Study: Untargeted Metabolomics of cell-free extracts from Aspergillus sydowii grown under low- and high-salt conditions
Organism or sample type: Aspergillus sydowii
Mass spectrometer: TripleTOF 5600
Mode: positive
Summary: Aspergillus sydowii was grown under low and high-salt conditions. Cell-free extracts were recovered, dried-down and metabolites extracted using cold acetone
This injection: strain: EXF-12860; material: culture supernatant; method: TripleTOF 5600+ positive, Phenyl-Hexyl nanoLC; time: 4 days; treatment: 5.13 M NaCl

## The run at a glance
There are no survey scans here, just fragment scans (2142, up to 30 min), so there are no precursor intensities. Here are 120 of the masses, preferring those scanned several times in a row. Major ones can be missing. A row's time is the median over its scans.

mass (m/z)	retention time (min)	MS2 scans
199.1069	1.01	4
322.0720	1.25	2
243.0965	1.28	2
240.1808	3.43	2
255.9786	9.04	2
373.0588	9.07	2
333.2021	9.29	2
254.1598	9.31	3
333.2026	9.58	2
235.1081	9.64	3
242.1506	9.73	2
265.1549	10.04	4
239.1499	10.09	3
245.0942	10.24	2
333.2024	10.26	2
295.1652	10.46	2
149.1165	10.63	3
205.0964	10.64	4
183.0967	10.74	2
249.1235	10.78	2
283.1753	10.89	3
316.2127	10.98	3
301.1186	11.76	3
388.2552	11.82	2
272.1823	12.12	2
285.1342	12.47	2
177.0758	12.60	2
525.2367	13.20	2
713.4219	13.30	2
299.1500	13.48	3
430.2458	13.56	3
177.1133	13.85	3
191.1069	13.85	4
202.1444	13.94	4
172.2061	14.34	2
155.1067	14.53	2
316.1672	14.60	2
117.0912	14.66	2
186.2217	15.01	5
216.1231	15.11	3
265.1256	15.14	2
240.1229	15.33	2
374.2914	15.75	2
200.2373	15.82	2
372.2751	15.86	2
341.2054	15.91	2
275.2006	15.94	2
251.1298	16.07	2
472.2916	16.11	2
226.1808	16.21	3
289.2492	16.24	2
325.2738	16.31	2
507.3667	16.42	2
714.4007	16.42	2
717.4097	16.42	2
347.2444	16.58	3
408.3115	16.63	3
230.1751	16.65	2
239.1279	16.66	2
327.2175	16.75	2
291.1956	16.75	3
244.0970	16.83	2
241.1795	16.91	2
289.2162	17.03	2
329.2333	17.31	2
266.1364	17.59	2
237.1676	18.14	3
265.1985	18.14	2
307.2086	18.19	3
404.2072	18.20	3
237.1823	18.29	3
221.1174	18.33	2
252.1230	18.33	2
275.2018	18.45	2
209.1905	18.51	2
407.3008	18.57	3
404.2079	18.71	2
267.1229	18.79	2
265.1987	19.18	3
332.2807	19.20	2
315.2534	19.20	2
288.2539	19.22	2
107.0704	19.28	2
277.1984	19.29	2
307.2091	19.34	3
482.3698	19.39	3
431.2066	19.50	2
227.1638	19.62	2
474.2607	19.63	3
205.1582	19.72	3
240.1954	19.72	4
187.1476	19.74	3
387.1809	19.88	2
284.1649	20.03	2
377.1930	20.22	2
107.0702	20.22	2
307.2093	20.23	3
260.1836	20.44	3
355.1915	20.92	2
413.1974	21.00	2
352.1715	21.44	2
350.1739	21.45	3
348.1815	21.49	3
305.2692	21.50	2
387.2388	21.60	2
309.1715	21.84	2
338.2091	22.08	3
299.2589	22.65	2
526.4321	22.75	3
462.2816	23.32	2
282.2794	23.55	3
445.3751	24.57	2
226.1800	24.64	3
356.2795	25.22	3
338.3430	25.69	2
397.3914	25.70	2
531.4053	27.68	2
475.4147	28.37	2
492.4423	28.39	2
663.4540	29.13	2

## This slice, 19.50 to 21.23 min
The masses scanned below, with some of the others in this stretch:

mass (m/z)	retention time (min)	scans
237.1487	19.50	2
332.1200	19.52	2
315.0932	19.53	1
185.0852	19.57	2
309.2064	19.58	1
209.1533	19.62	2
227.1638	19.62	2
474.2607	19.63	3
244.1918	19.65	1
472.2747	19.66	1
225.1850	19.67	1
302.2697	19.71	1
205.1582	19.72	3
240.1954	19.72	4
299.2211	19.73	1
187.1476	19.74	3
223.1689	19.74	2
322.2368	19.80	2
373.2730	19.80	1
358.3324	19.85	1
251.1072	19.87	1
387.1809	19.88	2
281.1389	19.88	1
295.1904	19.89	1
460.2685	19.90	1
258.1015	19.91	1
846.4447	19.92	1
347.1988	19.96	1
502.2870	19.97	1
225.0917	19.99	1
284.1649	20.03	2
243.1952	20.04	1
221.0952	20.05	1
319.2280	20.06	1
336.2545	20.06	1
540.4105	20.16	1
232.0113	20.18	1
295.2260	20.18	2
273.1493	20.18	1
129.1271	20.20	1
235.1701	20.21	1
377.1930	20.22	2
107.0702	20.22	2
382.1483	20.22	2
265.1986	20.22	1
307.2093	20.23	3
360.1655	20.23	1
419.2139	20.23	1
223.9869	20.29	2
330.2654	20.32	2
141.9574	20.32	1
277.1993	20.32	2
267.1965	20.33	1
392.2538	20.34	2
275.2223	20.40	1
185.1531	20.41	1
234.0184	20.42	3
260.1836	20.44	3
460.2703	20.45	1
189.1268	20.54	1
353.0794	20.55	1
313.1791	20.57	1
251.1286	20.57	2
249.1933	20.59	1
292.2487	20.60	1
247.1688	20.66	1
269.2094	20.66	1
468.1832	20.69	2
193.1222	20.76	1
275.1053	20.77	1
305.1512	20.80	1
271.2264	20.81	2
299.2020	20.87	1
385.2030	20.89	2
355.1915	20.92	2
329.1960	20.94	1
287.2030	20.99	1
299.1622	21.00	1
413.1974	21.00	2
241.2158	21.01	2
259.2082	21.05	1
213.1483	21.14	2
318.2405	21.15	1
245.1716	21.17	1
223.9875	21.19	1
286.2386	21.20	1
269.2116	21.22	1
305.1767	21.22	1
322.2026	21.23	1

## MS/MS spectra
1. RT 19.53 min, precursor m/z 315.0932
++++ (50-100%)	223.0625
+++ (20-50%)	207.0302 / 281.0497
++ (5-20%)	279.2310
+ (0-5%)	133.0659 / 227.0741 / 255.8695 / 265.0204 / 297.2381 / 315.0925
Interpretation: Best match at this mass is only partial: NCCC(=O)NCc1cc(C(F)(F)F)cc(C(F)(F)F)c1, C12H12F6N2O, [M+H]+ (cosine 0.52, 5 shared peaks). Formula: undetermined.

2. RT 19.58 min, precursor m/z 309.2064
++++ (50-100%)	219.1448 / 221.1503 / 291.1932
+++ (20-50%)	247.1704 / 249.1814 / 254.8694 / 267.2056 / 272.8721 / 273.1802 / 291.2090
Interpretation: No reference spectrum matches. Formula: undetermined.

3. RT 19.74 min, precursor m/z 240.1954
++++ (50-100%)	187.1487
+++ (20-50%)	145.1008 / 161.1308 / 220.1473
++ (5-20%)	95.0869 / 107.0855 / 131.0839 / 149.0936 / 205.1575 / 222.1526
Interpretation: Composition C14H26NO2+; not identified further. (p = 0.96).
Peaks:
  m/z 95.0869 C7H11+ (C7H15NO2 lost)
  m/z 107.0855 C8H11+ (C6H15NO2 lost)
  m/z 145.1008 C11H13+
  m/z 187.1487 C14H19+ (2 H2O + NH3 lost)

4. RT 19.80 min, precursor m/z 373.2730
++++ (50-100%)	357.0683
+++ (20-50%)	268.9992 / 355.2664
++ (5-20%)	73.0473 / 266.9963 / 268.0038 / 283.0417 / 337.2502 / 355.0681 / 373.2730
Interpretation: Best ion formula, uncertain: C24H37O3+. Much of the strong signal is not assigned to this ion.

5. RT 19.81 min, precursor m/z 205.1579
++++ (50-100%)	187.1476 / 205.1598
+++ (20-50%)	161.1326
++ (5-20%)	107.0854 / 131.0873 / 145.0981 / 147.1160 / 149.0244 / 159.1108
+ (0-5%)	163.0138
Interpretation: Composition C14H21O+; not identified further. (p = 0.99).
Peaks:
  m/z 107.0854 C8H11+ (C6H10O lost)
  m/z 147.1160 C11H15+ (C3H6O lost)
  m/z 161.1326 C12H17+ (C2H4O lost)
  m/z 187.1476 C14H19+ (H2O lost)
  m/z 205.1598 C14H21O+ (precursor)
Structure candidates for C14H20O [M+H]+, most likely first:
  4-(8-tricyclo[5.2.1.02,6]decanylidene)butanal, O=CCCC=C1CC2CC1C1CCCC21: 0.10
  something else: 0.90

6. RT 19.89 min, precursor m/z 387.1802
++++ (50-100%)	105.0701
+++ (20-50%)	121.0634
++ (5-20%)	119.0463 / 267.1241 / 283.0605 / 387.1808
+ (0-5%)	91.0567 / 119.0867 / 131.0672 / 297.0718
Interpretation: Ion C22H27O6+, likely [M+H]+ of C22H26O6; structure open. This scan alone may not settle the call. (p = 0.86).
Peaks:
  m/z 105.0701 C8H9+
  m/z 267.1241 C14H19O5+ (C8H8O lost)
  m/z 387.1808 C22H27O6+ (precursor)
Structure candidates for C22H26O6 [M+H]+, most likely first:
  Cc1ccc(C2OC3COC(c4ccc(C)cc4)OC3C(C(O)CO)O2)cc1: 0.46
  Cc1ccc(C2OCC(C3OC(c4ccc(C)cc4)OC3C(O)CO)O2)cc1: 0.05
  Cc1ccc(C2OCC(C(O)C(O)C3COC(c4ccc(C)cc4)O3)O2)cc1: 0.03
  something else: 0.46

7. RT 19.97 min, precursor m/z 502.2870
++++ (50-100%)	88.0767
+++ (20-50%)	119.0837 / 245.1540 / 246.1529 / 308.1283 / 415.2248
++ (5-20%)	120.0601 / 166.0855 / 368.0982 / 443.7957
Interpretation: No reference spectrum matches. Formula: undetermined. Low-mass fragments fit 88.0767 C4H10NO+.

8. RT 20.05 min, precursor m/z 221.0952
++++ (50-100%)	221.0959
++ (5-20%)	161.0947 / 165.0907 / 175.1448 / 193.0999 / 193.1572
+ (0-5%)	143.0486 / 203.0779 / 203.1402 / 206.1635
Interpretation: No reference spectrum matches. Formula: undetermined. Losses from the precursor: CO to 193.0999, C6H6 to 143.0486.

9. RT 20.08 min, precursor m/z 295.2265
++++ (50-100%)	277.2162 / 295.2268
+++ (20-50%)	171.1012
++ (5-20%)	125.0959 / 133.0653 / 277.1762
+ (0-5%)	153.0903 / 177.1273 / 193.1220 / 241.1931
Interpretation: Ion C18H31O3+, likely [M+H]+ of C18H30O3; structure open. (p = 0.91).
Peaks:
  m/z 125.0959 C8H13O+ (C10H18O2 lost)
  m/z 133.0653 C9H9O+
  m/z 153.0903 C9H13O2+ (C9H18O lost)
  m/z 171.1012 C9H15O3+ (C9H16 lost)
  m/z 177.1273 C12H17O+ (C6H14O2 lost)
  m/z 193.1220 C12H17O2+ (C6H14O lost)
  m/z 277.2162 C18H29O2+ (H2O lost)
  m/z 295.2268 C18H31O3+ (precursor)

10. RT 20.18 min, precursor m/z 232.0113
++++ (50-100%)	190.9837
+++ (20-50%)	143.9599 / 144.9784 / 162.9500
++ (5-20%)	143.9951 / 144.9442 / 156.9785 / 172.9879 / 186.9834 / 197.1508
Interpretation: Reads as inorganic or metal-containing ion. (p = 0.80)

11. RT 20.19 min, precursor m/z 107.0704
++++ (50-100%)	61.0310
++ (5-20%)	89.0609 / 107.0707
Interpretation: Ion C4H11O3+, likely [M+H]+ of C4H10O3; structure open. Much of the strong signal is not assigned to this ion.

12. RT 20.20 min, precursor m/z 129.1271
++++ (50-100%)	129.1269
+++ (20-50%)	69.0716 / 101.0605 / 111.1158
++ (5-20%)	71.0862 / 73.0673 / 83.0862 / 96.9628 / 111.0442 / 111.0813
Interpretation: Best ion formula, uncertain: C8H17O+. Possibly formed in the source.

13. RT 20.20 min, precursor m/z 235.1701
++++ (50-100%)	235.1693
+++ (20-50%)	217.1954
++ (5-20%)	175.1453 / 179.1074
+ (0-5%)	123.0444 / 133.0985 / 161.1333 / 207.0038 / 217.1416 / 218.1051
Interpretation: Ion C15H23O2+, likely [M+H]+ of C15H22O2; structure open.

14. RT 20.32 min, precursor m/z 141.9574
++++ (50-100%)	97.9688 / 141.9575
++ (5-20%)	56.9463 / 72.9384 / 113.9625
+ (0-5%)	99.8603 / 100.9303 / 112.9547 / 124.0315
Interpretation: Reads as inorganic or metal-containing ion. (p = 0.80)

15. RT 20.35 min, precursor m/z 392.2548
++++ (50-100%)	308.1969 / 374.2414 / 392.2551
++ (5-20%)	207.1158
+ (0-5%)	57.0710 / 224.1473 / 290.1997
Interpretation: Ion C21H34N3O4+, likely [M+H]+ of C21H33N3O4; structure open. (p = 0.99). Likely class: Benzene and substituted derivatives.
Peaks:
  m/z 207.1158 C16H15+
  m/z 308.1969 C16H26N3O3+ (C5H8O lost)
  m/z 392.2551 C21H34N3O4+ (precursor)
Structure candidates for C21H33N3O4 [M+H]+, most likely first:
  CC(C)(C)C(=O)Nc1cc(NC(=O)C(C)(C)C)c(O)c(NC(=O)C(C)(C)C)c1 (in silico): 0.04
  CC(C)CC(=O)Nc1cc(NC(=O)CC(C)C)c(O)c(NC(=O)CC(C)C)c1 (in silico): 0.04
  CCCCC(=O)Nc1cc(NC(=O)CCCC)c(O)c(NC(=O)CCCC)c1 (in silico): 0.03
  something else: 0.89

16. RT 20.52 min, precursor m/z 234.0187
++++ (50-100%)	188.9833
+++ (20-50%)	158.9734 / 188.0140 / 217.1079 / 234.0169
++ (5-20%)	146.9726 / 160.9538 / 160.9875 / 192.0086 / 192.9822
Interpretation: Reads as inorganic or metal-containing ion. (p = 0.80)

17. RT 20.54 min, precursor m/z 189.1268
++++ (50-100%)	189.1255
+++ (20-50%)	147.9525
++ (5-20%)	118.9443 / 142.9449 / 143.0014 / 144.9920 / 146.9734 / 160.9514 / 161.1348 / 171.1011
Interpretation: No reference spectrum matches. Formula: undetermined.

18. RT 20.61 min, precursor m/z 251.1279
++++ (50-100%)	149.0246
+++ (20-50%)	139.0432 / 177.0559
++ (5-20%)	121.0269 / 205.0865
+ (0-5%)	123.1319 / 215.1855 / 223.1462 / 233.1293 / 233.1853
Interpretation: Ion C14H19O4+, likely [M+H]+ of C14H18O4; structure open. (p = 0.89). Likely class: Benzene and substituted derivatives. This scan alone may not settle the call.
Peaks:
  m/z 149.0246 C8H5O3+ (C6H14O lost)
  m/z 177.0559 C10H9O3+ (C4H10O lost)
  m/z 205.0865 C12H13O3+ (C2H6O lost)

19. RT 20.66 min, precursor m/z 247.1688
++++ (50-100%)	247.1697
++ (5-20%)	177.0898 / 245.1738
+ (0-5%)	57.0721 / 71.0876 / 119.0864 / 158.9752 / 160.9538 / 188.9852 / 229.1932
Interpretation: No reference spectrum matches. Formula: undetermined. Low-mass fragments fit 119.0864 C9H11+.

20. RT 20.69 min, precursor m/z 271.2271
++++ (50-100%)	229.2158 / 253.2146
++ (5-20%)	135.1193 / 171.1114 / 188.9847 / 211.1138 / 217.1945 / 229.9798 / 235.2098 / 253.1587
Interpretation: Ion C16H31O3+, likely [M+H]+ of C16H30O3; structure open.

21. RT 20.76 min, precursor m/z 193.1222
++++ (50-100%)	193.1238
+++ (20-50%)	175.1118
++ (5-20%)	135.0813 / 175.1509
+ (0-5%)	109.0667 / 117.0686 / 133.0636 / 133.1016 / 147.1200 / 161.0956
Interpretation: Composition C12H17O2+; not identified further. (p = 0.99).
Peaks:
  m/z 133.1016 C10H13+ (C2H4O2 lost)
  m/z 135.0813 C9H11O+ (C3H6O lost)
  m/z 161.0956 C11H13O+ (CH4O lost)
  m/z 175.1118 C12H15O+ (H2O lost)
  m/z 193.1238 C12H17O2+ (precursor)

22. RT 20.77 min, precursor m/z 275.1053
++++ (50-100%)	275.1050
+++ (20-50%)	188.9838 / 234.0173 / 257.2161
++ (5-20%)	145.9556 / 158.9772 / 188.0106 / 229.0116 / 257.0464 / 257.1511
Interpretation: Best ion formula, uncertain: C17H16NaO2+. This ion alone may not settle the call.

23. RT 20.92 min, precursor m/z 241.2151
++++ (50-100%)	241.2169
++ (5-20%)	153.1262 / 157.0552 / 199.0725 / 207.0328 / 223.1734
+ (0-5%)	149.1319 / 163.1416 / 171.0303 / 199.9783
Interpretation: Best ion formula, uncertain: C15H29O2+. This scan alone may not settle the call.

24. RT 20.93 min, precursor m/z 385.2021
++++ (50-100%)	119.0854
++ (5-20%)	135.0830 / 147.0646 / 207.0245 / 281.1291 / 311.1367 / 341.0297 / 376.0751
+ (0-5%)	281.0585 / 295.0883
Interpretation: Best ion formula, uncertain: C23H29O5+. This ion alone may not settle the call. (p = 0.82).
Peaks:
  m/z 119.0854 C9H11+
  m/z 147.0646 C6H11O4+

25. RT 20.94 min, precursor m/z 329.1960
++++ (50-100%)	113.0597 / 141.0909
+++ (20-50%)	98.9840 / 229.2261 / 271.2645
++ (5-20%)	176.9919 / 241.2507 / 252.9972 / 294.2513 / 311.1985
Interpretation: Composition C17H29O6+; not identified further. This ion alone may not settle the call. (p = 0.95).
Peaks:
  m/z 113.0597 C6H9O2+
  m/z 141.0909 C8H13O2+ (C9H16O4 lost)

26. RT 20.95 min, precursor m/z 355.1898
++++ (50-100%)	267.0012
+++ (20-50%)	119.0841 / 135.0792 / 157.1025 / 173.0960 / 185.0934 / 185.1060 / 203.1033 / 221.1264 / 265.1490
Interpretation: Best ion formula, uncertain: C22H27O4+. This scan alone may not settle the call.

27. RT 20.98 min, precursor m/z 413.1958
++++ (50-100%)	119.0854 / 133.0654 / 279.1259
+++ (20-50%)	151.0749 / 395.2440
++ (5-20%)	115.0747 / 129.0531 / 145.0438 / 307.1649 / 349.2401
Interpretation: Ion C24H29O6+, likely [M+H]+ of C24H28O6; structure open. This scan alone may not settle the call. (p = 0.79).
Peaks:
  m/z 115.0747 C6H11O2+
  m/z 119.0854 C9H11+
  m/z 133.0654 C9H9O+
  m/z 151.0749 C9H11O2+

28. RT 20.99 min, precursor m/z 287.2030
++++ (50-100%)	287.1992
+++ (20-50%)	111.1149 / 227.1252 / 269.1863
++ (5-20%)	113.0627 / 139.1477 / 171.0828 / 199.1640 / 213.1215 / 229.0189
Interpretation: Composition C19H27O2+; not identified further. This scan alone may not settle the call.

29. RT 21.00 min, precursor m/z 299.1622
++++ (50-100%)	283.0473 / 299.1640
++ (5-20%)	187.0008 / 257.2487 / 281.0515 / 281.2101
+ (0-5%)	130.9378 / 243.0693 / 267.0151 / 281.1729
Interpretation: Best ion formula, uncertain: C17H24NaO3+. This ion alone may not settle the call. Much of the strong signal is not assigned to this ion.

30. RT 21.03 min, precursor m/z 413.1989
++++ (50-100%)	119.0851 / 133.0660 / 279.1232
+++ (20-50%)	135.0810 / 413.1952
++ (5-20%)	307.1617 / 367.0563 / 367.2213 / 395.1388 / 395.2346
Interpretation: Ion C24H29O6+, likely [M+H]+ of C24H28O6; structure open. This scan alone may not settle the call. (p = 0.76).
Peaks:
  m/z 119.0851 C9H11+
  m/z 133.0660 C9H9O+
  m/z 135.0810 C9H11O+
  m/z 279.1232 C15H19O5+ (C9H10O lost)
  m/z 413.1952 C24H29O6+ (precursor)

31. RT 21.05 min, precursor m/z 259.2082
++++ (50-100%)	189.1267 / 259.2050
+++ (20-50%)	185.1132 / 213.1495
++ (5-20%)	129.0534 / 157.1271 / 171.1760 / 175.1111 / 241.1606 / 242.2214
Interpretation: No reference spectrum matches. Formula: undetermined.

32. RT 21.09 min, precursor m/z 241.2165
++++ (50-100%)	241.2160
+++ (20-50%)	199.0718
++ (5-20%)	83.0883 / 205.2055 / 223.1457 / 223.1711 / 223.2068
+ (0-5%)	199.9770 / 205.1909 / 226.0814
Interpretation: Best ion formula, uncertain: C15H29O2+.

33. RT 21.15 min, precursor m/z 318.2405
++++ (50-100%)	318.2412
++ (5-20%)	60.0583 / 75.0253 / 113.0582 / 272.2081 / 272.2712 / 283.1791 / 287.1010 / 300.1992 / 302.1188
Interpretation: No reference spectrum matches. Formula: undetermined.

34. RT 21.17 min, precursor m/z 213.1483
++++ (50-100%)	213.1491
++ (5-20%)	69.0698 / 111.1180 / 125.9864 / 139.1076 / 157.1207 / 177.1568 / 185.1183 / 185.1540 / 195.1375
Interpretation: Composition C12H21O3+; not identified further. This scan alone may not settle the call. (p = 0.95).
Peaks:
  m/z 69.0698 C5H9+ (C7H12O3 lost)
  m/z 111.1180 C8H15+ (C4H6O3 lost)
  m/z 185.1183 C10H17O3+ (C2H4 lost)
  m/z 185.1540 C11H21O2+ (CO lost)
  m/z 195.1375 C12H19O2+ (H2O lost)
  m/z 213.1491 C12H21O3+ (precursor)

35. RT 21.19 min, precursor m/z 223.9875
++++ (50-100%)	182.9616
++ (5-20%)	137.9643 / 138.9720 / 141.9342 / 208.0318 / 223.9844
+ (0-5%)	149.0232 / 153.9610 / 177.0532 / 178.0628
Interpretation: Reads as inorganic or metal-containing ion. (p = 0.80)

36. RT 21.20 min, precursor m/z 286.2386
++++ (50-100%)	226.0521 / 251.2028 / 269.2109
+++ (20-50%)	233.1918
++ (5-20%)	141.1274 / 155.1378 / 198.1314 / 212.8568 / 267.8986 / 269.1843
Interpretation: Composition C16H32NO3+; not identified further. (p = 0.98).
Peaks:
  m/z 141.1274 C9H17O+ (C7H15NO2 lost)
  m/z 233.1918 C16H25O+ (2 H2O + NH3 lost)
  m/z 251.2028 C16H27O2+ (H2O + NH3 lost)
  m/z 269.2109 C16H29O3+ (NH3 lost)

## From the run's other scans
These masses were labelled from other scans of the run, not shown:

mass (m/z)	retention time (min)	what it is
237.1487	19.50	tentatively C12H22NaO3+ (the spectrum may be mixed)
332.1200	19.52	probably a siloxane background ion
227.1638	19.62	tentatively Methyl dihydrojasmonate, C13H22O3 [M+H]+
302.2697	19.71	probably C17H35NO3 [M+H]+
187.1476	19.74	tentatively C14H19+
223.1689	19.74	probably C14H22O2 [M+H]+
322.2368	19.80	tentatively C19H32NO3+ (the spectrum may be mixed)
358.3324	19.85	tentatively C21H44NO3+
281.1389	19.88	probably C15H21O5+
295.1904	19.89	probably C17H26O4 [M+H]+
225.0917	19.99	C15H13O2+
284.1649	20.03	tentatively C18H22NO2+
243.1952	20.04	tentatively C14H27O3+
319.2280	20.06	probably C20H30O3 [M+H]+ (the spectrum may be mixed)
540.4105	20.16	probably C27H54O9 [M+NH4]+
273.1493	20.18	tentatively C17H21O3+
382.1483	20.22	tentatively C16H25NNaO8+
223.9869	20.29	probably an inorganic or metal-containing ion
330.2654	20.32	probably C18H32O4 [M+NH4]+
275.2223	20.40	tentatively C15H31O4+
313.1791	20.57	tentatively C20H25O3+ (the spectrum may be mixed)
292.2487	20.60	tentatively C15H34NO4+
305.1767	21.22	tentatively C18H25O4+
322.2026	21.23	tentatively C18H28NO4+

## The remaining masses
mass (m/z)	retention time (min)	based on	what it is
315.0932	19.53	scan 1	unknown
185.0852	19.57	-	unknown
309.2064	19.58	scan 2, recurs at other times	unknown (perhaps background, or a peak's tail)
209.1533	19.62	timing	probably [M+H-H2O]+ of the molecule that gives 227.1638 (tentatively Methyl dihydrojasmonate)
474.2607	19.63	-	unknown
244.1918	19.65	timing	probably [M+NH4]+ of the molecule that gives 227.1638 (tentatively Methyl dihydrojasmonate)
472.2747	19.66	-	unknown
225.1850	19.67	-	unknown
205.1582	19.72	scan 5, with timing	probably [M+H-H2O]+ of the molecule that gives 223.1689 (C14H22O2)
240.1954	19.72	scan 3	C14H26NO2+
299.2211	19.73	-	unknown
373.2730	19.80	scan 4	tentatively C24H37O3+ (the spectrum may be mixed)
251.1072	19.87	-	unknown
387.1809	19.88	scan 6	probably C22H26O6 [M+H]+
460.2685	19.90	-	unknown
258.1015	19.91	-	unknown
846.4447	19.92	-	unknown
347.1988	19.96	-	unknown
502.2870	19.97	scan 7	unknown
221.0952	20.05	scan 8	unknown
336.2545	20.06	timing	probably [M+NH4]+ of the molecule that gives 319.2280 (C20H30O3)
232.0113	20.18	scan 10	probably an inorganic or metal-containing ion
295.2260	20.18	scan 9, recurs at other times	probably C18H30O3 [M+H]+ (perhaps background, or a peak's tail)
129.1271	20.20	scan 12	tentatively C8H17O+
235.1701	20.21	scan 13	probably C15H22O2 [M+H]+
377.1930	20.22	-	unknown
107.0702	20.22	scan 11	probably C4H10O3 [M+H]+ (the spectrum may be mixed)
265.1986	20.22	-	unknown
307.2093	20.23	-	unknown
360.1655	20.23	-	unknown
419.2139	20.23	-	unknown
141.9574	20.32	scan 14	probably an inorganic or metal-containing ion
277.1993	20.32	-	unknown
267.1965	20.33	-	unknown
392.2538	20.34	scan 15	probably C21H33N3O4 [M+H]+
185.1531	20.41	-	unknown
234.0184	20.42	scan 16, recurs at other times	probably an inorganic or metal-containing ion (perhaps background, or a peak's tail)
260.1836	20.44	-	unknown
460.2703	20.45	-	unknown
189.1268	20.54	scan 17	unknown
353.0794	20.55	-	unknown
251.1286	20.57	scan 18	probably C14H18O4 [M+H]+
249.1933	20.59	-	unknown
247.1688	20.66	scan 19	unknown
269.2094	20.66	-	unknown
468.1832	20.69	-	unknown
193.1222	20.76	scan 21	C12H17O2+
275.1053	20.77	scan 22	tentatively C17H16NaO2+
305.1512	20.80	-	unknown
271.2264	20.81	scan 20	probably C16H30O3 [M+H]+
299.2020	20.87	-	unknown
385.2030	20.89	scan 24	tentatively C23H29O5+
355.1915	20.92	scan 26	tentatively C22H27O4+
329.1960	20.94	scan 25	probably C17H29O6+
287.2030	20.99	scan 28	probably C19H27O2+
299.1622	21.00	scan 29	tentatively C17H24NaO3+ (the spectrum may be mixed)
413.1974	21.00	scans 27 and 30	probably C24H28O6 [M+H]+
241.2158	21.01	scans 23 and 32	tentatively C15H29O2+
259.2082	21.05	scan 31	unknown
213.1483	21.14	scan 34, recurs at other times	probably C12H21O3+ (perhaps background, or a peak's tail)
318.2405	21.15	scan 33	unknown
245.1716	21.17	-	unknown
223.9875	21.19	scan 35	probably an inorganic or metal-containing ion
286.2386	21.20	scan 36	C16H32NO3+
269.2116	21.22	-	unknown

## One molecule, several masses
- At 19.62 min, 3 masses probably come from one molecule, tentatively Methyl dihydrojasmonate (C13H22O3): 227.1638 [M+H]+, 244.1918 [M+NH4]+ and 209.1533 [M+H-H2O]+.
- At 19.74 min, 2 masses probably come from one molecule, C14H22O2: 223.1689 [M+H]+ and 205.1582 [M+H-H2O]+.
- At 20.06 min, 2 masses probably come from one molecule, C20H30O3: 319.2280 [M+H]+ and 336.2545 [M+NH4]+.